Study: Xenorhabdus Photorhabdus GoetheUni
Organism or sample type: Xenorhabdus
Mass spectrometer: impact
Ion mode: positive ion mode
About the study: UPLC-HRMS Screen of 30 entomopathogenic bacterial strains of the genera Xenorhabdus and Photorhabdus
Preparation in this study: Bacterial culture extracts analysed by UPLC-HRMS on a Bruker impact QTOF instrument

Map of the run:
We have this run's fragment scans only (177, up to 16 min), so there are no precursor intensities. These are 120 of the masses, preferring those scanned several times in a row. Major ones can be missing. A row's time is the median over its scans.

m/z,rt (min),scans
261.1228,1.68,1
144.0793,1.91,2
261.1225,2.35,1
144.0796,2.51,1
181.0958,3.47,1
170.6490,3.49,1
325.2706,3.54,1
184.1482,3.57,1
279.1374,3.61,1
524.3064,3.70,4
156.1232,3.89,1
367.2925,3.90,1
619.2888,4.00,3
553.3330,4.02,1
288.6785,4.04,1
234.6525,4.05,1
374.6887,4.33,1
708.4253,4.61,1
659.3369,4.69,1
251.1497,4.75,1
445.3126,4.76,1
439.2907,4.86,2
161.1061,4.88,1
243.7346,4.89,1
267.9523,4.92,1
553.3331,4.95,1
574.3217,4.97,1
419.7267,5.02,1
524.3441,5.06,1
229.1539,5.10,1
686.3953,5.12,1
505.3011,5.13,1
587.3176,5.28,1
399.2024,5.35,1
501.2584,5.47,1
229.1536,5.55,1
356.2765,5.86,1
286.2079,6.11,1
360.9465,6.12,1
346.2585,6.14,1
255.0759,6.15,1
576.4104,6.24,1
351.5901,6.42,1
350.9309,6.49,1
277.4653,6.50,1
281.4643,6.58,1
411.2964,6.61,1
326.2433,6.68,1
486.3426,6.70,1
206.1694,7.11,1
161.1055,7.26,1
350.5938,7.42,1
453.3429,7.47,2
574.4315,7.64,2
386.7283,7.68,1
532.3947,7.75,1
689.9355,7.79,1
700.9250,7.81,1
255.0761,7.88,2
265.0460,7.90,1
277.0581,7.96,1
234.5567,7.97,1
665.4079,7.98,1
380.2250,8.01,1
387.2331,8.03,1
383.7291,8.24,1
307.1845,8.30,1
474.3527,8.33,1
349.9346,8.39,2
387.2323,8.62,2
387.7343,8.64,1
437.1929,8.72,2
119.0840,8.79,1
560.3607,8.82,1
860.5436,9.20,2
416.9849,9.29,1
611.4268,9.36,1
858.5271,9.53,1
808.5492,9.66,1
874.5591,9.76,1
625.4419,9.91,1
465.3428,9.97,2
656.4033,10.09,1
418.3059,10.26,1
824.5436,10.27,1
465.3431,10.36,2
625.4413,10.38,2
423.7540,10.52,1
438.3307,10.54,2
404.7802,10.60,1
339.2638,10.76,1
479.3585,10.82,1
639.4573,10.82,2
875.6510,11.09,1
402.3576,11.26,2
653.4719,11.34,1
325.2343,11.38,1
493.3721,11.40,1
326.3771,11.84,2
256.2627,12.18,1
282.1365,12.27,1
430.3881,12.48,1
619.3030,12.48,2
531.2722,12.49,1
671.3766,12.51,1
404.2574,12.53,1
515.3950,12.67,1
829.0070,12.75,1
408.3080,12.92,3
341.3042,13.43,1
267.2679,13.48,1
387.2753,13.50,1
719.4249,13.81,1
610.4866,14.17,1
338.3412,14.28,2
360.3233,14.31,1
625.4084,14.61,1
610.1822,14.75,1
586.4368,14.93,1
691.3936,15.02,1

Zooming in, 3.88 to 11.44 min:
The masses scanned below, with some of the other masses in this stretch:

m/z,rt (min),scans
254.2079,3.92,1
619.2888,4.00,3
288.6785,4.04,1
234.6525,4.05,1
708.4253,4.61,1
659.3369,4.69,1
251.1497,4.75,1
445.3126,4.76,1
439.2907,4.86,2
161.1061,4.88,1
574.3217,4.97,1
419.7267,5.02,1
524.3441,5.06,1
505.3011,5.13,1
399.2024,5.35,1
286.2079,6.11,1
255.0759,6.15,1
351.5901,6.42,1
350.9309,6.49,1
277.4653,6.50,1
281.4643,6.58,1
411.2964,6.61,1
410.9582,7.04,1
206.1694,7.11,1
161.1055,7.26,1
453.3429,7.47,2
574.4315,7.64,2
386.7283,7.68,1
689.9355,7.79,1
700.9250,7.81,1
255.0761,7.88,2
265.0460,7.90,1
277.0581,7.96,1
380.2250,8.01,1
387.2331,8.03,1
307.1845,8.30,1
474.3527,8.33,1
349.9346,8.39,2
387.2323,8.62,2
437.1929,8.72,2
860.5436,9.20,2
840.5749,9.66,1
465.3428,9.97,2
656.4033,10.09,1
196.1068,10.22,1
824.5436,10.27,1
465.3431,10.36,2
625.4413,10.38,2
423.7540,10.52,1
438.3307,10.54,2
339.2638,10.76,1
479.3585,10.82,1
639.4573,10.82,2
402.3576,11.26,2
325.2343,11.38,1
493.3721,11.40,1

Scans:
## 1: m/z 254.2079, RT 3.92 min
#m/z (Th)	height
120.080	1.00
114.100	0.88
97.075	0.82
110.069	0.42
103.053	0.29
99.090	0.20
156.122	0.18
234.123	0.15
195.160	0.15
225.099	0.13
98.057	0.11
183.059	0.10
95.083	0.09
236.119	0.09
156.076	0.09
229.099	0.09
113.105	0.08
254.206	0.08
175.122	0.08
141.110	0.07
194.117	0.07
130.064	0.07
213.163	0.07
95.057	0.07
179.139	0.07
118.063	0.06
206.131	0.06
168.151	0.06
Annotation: Unknown.

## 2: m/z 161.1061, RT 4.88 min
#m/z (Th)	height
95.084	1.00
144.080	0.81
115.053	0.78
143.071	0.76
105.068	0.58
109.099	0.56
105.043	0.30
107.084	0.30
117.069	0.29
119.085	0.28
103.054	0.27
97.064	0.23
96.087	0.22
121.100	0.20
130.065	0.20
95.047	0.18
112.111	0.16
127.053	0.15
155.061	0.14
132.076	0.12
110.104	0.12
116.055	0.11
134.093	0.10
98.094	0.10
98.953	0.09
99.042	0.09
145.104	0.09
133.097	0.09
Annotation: C10H13N2+; most likely C10H12N2 as [M+H]+. No structure assigned.
Assigned peaks:
95.084 C7H11+ (loss of C3H2N2)
103.054 C8H7+ (loss of C2H6N2)
105.043 C6H5N2+ (loss of C4H8)
105.068 C8H9+ (loss of C2H4N2)
107.084 C8H11+ (loss of C2H2N2)
115.053 C9H7+ (loss of CH6N2)
117.069 C9H9+ (loss of CH4N2)
119.085 C9H11+ (loss of CH2N2)
121.100 C9H13+ (loss of CN2)
130.065 C9H8N+ (loss of CH5N)
134.093 C9H12N+ (loss of HCN)
144.080 C10H10N+ (loss of NH3)
Ranked candidates for C10H12N2 [M+H]+:
Tryptamine, NCCc1c[nH]c2ccccc12 (0.48)
not listed (0.52)

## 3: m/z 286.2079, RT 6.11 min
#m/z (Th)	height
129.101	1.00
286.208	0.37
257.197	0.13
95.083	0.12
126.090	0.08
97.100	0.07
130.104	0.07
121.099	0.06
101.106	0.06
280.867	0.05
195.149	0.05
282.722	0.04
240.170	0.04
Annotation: Small ions: 101.106 C5H13N2+, 97.100 C7H13+. Formula candidates: C14H28N3O3+ 0.10.

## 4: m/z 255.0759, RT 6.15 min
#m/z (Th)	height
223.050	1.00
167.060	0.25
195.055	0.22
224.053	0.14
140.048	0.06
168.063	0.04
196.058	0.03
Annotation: C14H11N2O3+; most likely C14H10N2O3 as [M+H]+. No structure assigned.
Assigned peaks:
140.048 C10H6N+ (loss of C4H5NO3)
167.060 C11H7N2+ (loss of C3H4O3)
195.055 C12H7N2O+ (loss of C2H4O2)
223.050 C13H7N2O2+ (loss of CH4O)
Ranked candidates for C14H10N2O3 [M+H]+:
methyl 2-hydroxyphenazine-1-carboxylate, COC(=O)c1c(O)ccc2nc3ccccc3nc12 (0.07)
methyl 6-hydroxyphenazine-1-carboxylate, COC(=O)c1cccc2nc3c(O)cccc3nc12 (in silico) (0.06)
not listed (0.87)

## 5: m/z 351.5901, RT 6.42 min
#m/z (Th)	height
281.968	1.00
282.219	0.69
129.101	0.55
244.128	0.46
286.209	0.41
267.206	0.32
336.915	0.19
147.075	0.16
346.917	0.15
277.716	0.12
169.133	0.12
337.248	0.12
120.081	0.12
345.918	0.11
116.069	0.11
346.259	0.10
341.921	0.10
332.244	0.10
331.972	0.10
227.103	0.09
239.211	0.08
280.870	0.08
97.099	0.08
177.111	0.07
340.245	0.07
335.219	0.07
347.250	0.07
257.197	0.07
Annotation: Small ions: 116.069 C5H10NO2+, 97.099 C7H13+.

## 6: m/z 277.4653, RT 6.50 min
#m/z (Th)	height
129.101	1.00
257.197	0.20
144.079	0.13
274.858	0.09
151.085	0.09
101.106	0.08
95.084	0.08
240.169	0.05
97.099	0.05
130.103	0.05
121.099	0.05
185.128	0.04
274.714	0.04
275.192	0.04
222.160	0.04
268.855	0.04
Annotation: Not annotated.

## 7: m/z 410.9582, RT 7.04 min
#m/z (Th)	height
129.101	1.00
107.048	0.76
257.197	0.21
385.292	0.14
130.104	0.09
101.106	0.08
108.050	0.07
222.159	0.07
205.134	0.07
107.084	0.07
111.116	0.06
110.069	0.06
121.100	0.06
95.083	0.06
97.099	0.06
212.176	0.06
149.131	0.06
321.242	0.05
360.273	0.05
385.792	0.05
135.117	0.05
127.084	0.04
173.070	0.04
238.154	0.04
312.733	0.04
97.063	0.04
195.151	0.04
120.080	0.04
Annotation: Small ions: 111.116 C8H15+, 101.106 C5H13N2+, 97.099 C7H13+.

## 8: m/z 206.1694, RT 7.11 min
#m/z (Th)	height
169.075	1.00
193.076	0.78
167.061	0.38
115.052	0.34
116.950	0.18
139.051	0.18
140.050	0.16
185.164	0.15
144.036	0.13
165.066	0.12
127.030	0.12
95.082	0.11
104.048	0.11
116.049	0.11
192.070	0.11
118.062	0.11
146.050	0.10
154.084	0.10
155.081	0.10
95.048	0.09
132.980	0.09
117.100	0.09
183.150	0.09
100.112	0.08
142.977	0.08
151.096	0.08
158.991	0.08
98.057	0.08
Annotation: Small ions: 100.112 C6H14N+.

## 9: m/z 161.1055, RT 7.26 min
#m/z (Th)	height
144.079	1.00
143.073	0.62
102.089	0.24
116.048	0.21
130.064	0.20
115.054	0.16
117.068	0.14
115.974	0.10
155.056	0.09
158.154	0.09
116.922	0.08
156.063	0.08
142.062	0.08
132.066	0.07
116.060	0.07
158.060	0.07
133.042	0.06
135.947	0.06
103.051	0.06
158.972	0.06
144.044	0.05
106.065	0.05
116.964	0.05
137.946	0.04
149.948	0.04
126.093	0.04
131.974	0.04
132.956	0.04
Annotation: The ion is C10H13N2+. Likely class: Indoles and derivatives.
Assigned peaks:
106.065 C7H8N+ (loss of C3H5N)
115.054 C9H7+ (loss of CH6N2)
116.048 C8H6N+ (loss of C2H7N)
117.068 C9H9+ (loss of CH4N2)
130.064 C9H8N+ (loss of CH5N)
144.079 C10H10N+ (loss of NH3)
Ranked candidates for C10H12N2 [M+H]+:
Anatabine, C1=CCC(c2cccnc2)NC1 (0.07)
Tryptamine, NCCc1c[nH]c2ccccc12 (0.05)
(5-methyl-1H-indol-3-yl)methanamine, Cc1ccc2[nH]cc(CN)c2c1 (0.05)
not listed (0.83)

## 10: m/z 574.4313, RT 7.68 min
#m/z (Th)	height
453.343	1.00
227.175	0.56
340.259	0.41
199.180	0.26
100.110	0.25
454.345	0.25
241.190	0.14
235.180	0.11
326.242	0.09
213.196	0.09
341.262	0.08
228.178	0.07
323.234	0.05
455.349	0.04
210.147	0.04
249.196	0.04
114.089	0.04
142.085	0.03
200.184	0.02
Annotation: C32H56N5O4+; most likely C32H55N5O4 as [M+H]+. No structure assigned. Likely class: Carboxylic acids and derivatives.
Assigned peaks:
100.110 C6H14N+
199.180 C11H23N2O+
213.196 C12H25N2O+
235.180 C14H23N2O+
323.234 C23H31O+
Ranked candidates for C32H55N5O4 [M+H]+:
CC(C)C(NC(=O)C(C(C)C)N(C)C)C(=O)N(C)C(C(=O)N(C)C(C(=O)NCCc1ccccc1)C(C)C)C(C)C (in silico) (0.13)
Rhabdopeptide 2, CNC(C(=O)N(C)C(CC(C)C)C(=O)NC(C(=O)N(C)C(C(=O)NCCc1ccccc1)C(C)C)C(C)C)C(C)C (0.12)
Rhabdopeptide 1, CNC(CC(C)C)C(=O)N(C)C(C(=O)NC(C(=O)N(C)C(C(=O)NCCc1ccccc1)C(C)C)C(C)C)C(C)C (0.10)
CNC(CC(C)C)C(=O)NC(C(=O)N(C)C(C(=O)N(C)C(C(=O)NCCc1ccccc1)C(C)C)C(C)C)C(C)C (0.08)
not listed (0.57)

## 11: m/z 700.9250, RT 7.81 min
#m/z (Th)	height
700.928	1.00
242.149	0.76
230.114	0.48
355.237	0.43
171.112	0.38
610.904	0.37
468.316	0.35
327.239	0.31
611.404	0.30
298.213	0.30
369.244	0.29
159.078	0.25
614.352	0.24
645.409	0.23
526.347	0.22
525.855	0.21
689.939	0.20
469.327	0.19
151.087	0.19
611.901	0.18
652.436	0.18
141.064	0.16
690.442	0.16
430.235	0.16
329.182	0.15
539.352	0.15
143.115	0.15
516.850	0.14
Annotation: Unassigned.

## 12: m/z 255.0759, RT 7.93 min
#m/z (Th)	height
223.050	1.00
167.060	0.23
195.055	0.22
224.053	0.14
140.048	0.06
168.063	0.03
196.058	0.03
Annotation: C14H11N2O3+; most likely C14H10N2O3 as [M+H]+. No structure assigned.
Assigned peaks:
140.048 C10H6N+ (loss of C4H5NO3)
167.060 C11H7N2+ (loss of C3H4O3)
195.055 C12H7N2O+ (loss of C2H4O2)
223.050 C13H7N2O2+ (loss of CH4O)
Ranked candidates for C14H10N2O3 [M+H]+:
methyl 2-hydroxyphenazine-1-carboxylate, COC(=O)c1c(O)ccc2nc3ccccc3nc12 (0.07)
methyl 6-hydroxyphenazine-1-carboxylate, COC(=O)c1cccc2nc3c(O)cccc3nc12 (in silico) (0.06)
not listed (0.87)

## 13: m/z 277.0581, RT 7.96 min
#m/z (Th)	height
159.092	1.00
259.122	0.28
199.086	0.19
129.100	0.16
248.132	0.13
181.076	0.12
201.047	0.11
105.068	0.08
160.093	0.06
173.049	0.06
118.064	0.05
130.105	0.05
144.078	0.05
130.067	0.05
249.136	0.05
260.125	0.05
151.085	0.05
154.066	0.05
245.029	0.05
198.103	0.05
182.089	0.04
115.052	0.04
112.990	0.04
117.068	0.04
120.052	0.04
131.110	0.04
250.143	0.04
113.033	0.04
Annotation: Appears at about the same time as scan 12, and together they fit one molecule, C14H10N2O3, as [M+H]+ there and [M+Na]+ here. So this ion is probably C14H10N2NaO3+.

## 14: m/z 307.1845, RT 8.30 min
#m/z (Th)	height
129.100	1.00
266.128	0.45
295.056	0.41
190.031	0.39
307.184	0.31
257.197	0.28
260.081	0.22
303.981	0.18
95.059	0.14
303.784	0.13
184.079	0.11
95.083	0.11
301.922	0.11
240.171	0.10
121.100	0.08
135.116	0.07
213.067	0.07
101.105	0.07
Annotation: Small ions: 135.116 C10H15+, 101.105 C5H13N2+.

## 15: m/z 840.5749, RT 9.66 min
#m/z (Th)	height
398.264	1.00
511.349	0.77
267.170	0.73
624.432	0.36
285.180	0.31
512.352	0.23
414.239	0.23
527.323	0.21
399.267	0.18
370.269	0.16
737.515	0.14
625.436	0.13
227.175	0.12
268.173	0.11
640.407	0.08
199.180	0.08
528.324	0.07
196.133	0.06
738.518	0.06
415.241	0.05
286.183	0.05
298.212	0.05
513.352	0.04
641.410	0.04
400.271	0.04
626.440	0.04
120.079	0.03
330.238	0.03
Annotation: C42H78N7O10+; most likely C42H77N7O10 as [M+H]+. No structure assigned.
Assigned peaks:
196.133 C11H18NO2+
199.180 C11H23N2O+
640.407 C33H58N3O9+
737.515 C38H69N6O8+ (loss of C4H9NO2)

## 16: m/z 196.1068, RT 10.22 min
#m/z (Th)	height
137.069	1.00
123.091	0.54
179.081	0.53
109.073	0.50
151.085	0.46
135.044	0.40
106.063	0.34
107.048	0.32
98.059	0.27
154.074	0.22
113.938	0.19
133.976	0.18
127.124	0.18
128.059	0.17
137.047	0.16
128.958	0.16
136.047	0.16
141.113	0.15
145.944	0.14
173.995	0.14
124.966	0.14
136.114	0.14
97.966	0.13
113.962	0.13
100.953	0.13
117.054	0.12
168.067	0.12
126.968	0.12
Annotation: Ion formula probably C9H14N3O2+.
Assigned peaks:
98.059 C5H8NO+ (loss of C4H6N2O)
106.063 C7H8N+ (loss of C2H6N2O2)
107.048 C7H7O+ (loss of C2H7N3O)
109.073 C6H9N2+ (loss of C3H5NO2)
123.091 C7H11N2+ (loss of C2H3NO2)
135.044 C8H7O2+ (loss of CH7N3)
137.069 C7H9N2O+ (loss of C2H5NO)
151.085 C8H11N2O+ (loss of CH3NO)
179.081 C9H11N2O2+ (loss of NH3)

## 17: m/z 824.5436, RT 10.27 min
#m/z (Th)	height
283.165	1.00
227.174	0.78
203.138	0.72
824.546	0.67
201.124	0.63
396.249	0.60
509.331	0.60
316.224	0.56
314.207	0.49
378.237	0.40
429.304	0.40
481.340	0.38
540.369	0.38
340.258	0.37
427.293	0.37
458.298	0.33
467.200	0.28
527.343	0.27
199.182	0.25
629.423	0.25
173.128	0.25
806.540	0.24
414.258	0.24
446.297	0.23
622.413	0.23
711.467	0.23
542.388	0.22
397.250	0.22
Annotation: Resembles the [M+H]+ spectrum of taxlllaid A (CC(C)CCCC(=O)NC1C(=O)NC(C)C(=O)NC(CC(C)C)C(=O)NC(CC(C)C)C(=O)NC(CC(C)C)C(=O)NC(CC(C)C)C(O)=NC(C)C(=O)OC1C, m/z 808.5543); the precursor differs by +O. 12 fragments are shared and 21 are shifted. That gives C41H73N7O10 ([M+H]+). Probably an extra oxygen (hydroxylated or oxidized form); the site is not known. The link is tentative.
Assigned peaks:
203.138 C9H19N2O3+
227.174 C12H23N2O2+
824.546 C41H74N7O10+ precursor

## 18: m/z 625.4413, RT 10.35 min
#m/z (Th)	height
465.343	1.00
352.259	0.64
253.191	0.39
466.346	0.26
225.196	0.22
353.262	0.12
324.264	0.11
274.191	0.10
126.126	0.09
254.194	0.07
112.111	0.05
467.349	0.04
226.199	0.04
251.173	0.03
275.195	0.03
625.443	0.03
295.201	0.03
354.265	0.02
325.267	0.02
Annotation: Small ions: 126.126 C8H16N+, 112.111 C7H14N+.

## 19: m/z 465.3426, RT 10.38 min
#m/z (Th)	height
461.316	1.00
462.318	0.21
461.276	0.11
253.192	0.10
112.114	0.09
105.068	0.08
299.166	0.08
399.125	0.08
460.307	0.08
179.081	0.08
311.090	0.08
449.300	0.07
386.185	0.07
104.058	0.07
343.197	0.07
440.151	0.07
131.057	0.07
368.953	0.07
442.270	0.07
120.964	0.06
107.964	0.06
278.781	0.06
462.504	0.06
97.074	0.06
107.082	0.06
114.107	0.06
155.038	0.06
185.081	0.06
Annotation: No confident match or formula.

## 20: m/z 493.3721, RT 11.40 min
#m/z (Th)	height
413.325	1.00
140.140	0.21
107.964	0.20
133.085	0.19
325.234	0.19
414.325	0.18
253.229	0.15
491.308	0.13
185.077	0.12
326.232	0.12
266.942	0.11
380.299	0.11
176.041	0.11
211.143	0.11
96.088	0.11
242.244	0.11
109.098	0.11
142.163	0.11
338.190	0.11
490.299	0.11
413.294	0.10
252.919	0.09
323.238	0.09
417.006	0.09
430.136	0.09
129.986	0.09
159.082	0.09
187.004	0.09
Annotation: Unassigned.

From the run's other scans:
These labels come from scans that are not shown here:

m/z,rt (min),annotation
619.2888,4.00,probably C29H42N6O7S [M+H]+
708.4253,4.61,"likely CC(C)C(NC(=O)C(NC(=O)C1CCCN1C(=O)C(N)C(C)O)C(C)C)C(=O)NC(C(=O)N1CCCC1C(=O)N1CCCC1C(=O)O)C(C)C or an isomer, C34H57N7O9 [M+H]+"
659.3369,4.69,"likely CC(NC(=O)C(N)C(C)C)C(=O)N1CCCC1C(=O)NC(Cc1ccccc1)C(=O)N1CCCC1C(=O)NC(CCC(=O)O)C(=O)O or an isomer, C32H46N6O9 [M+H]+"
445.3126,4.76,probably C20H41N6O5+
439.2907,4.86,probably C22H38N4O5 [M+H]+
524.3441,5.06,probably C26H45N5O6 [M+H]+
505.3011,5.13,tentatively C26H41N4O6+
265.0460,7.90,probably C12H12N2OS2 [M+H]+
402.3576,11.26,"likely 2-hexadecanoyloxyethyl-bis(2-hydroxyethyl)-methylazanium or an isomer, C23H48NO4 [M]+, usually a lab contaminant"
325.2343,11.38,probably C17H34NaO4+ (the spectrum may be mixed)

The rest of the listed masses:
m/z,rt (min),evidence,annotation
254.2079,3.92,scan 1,unknown
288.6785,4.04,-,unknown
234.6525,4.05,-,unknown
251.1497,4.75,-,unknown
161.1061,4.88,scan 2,probably C10H12N2 [M+H]+
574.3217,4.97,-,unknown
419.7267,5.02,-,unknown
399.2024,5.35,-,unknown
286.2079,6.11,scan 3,unknown
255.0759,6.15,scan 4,probably C14H10N2O3 [M+H]+
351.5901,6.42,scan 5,unknown
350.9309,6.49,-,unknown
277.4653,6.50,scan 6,unknown
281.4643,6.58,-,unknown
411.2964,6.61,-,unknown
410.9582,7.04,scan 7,unknown
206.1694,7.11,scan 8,unknown
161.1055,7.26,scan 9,C10H13N2+
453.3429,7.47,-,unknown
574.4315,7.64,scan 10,probably C32H55N5O4 [M+H]+
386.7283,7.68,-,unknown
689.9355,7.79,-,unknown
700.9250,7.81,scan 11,unknown
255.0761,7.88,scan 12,probably C14H10N2O3 [M+H]+
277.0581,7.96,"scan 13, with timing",probably [M+Na]+ of the molecule that gives 255.0761 (C14H10N2O3)
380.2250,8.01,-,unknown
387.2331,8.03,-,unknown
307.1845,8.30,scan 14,unknown
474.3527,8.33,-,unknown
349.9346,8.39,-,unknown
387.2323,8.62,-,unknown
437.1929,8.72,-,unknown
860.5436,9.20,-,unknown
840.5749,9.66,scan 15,probably C42H77N7O10 [M+H]+
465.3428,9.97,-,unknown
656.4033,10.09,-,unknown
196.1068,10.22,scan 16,tentatively C9H14N3O2+
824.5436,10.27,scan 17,probably C41H73N7O10 [M+H]+
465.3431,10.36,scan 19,unknown
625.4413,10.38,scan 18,unknown
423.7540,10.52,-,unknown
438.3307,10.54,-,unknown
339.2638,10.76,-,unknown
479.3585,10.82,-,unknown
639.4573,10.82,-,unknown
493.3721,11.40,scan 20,unknown

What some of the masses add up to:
- At 7.88 min, 2 masses probably come from one molecule, C14H10N2O3: 255.0761 [M+H]+ and 277.0581 [M+Na]+.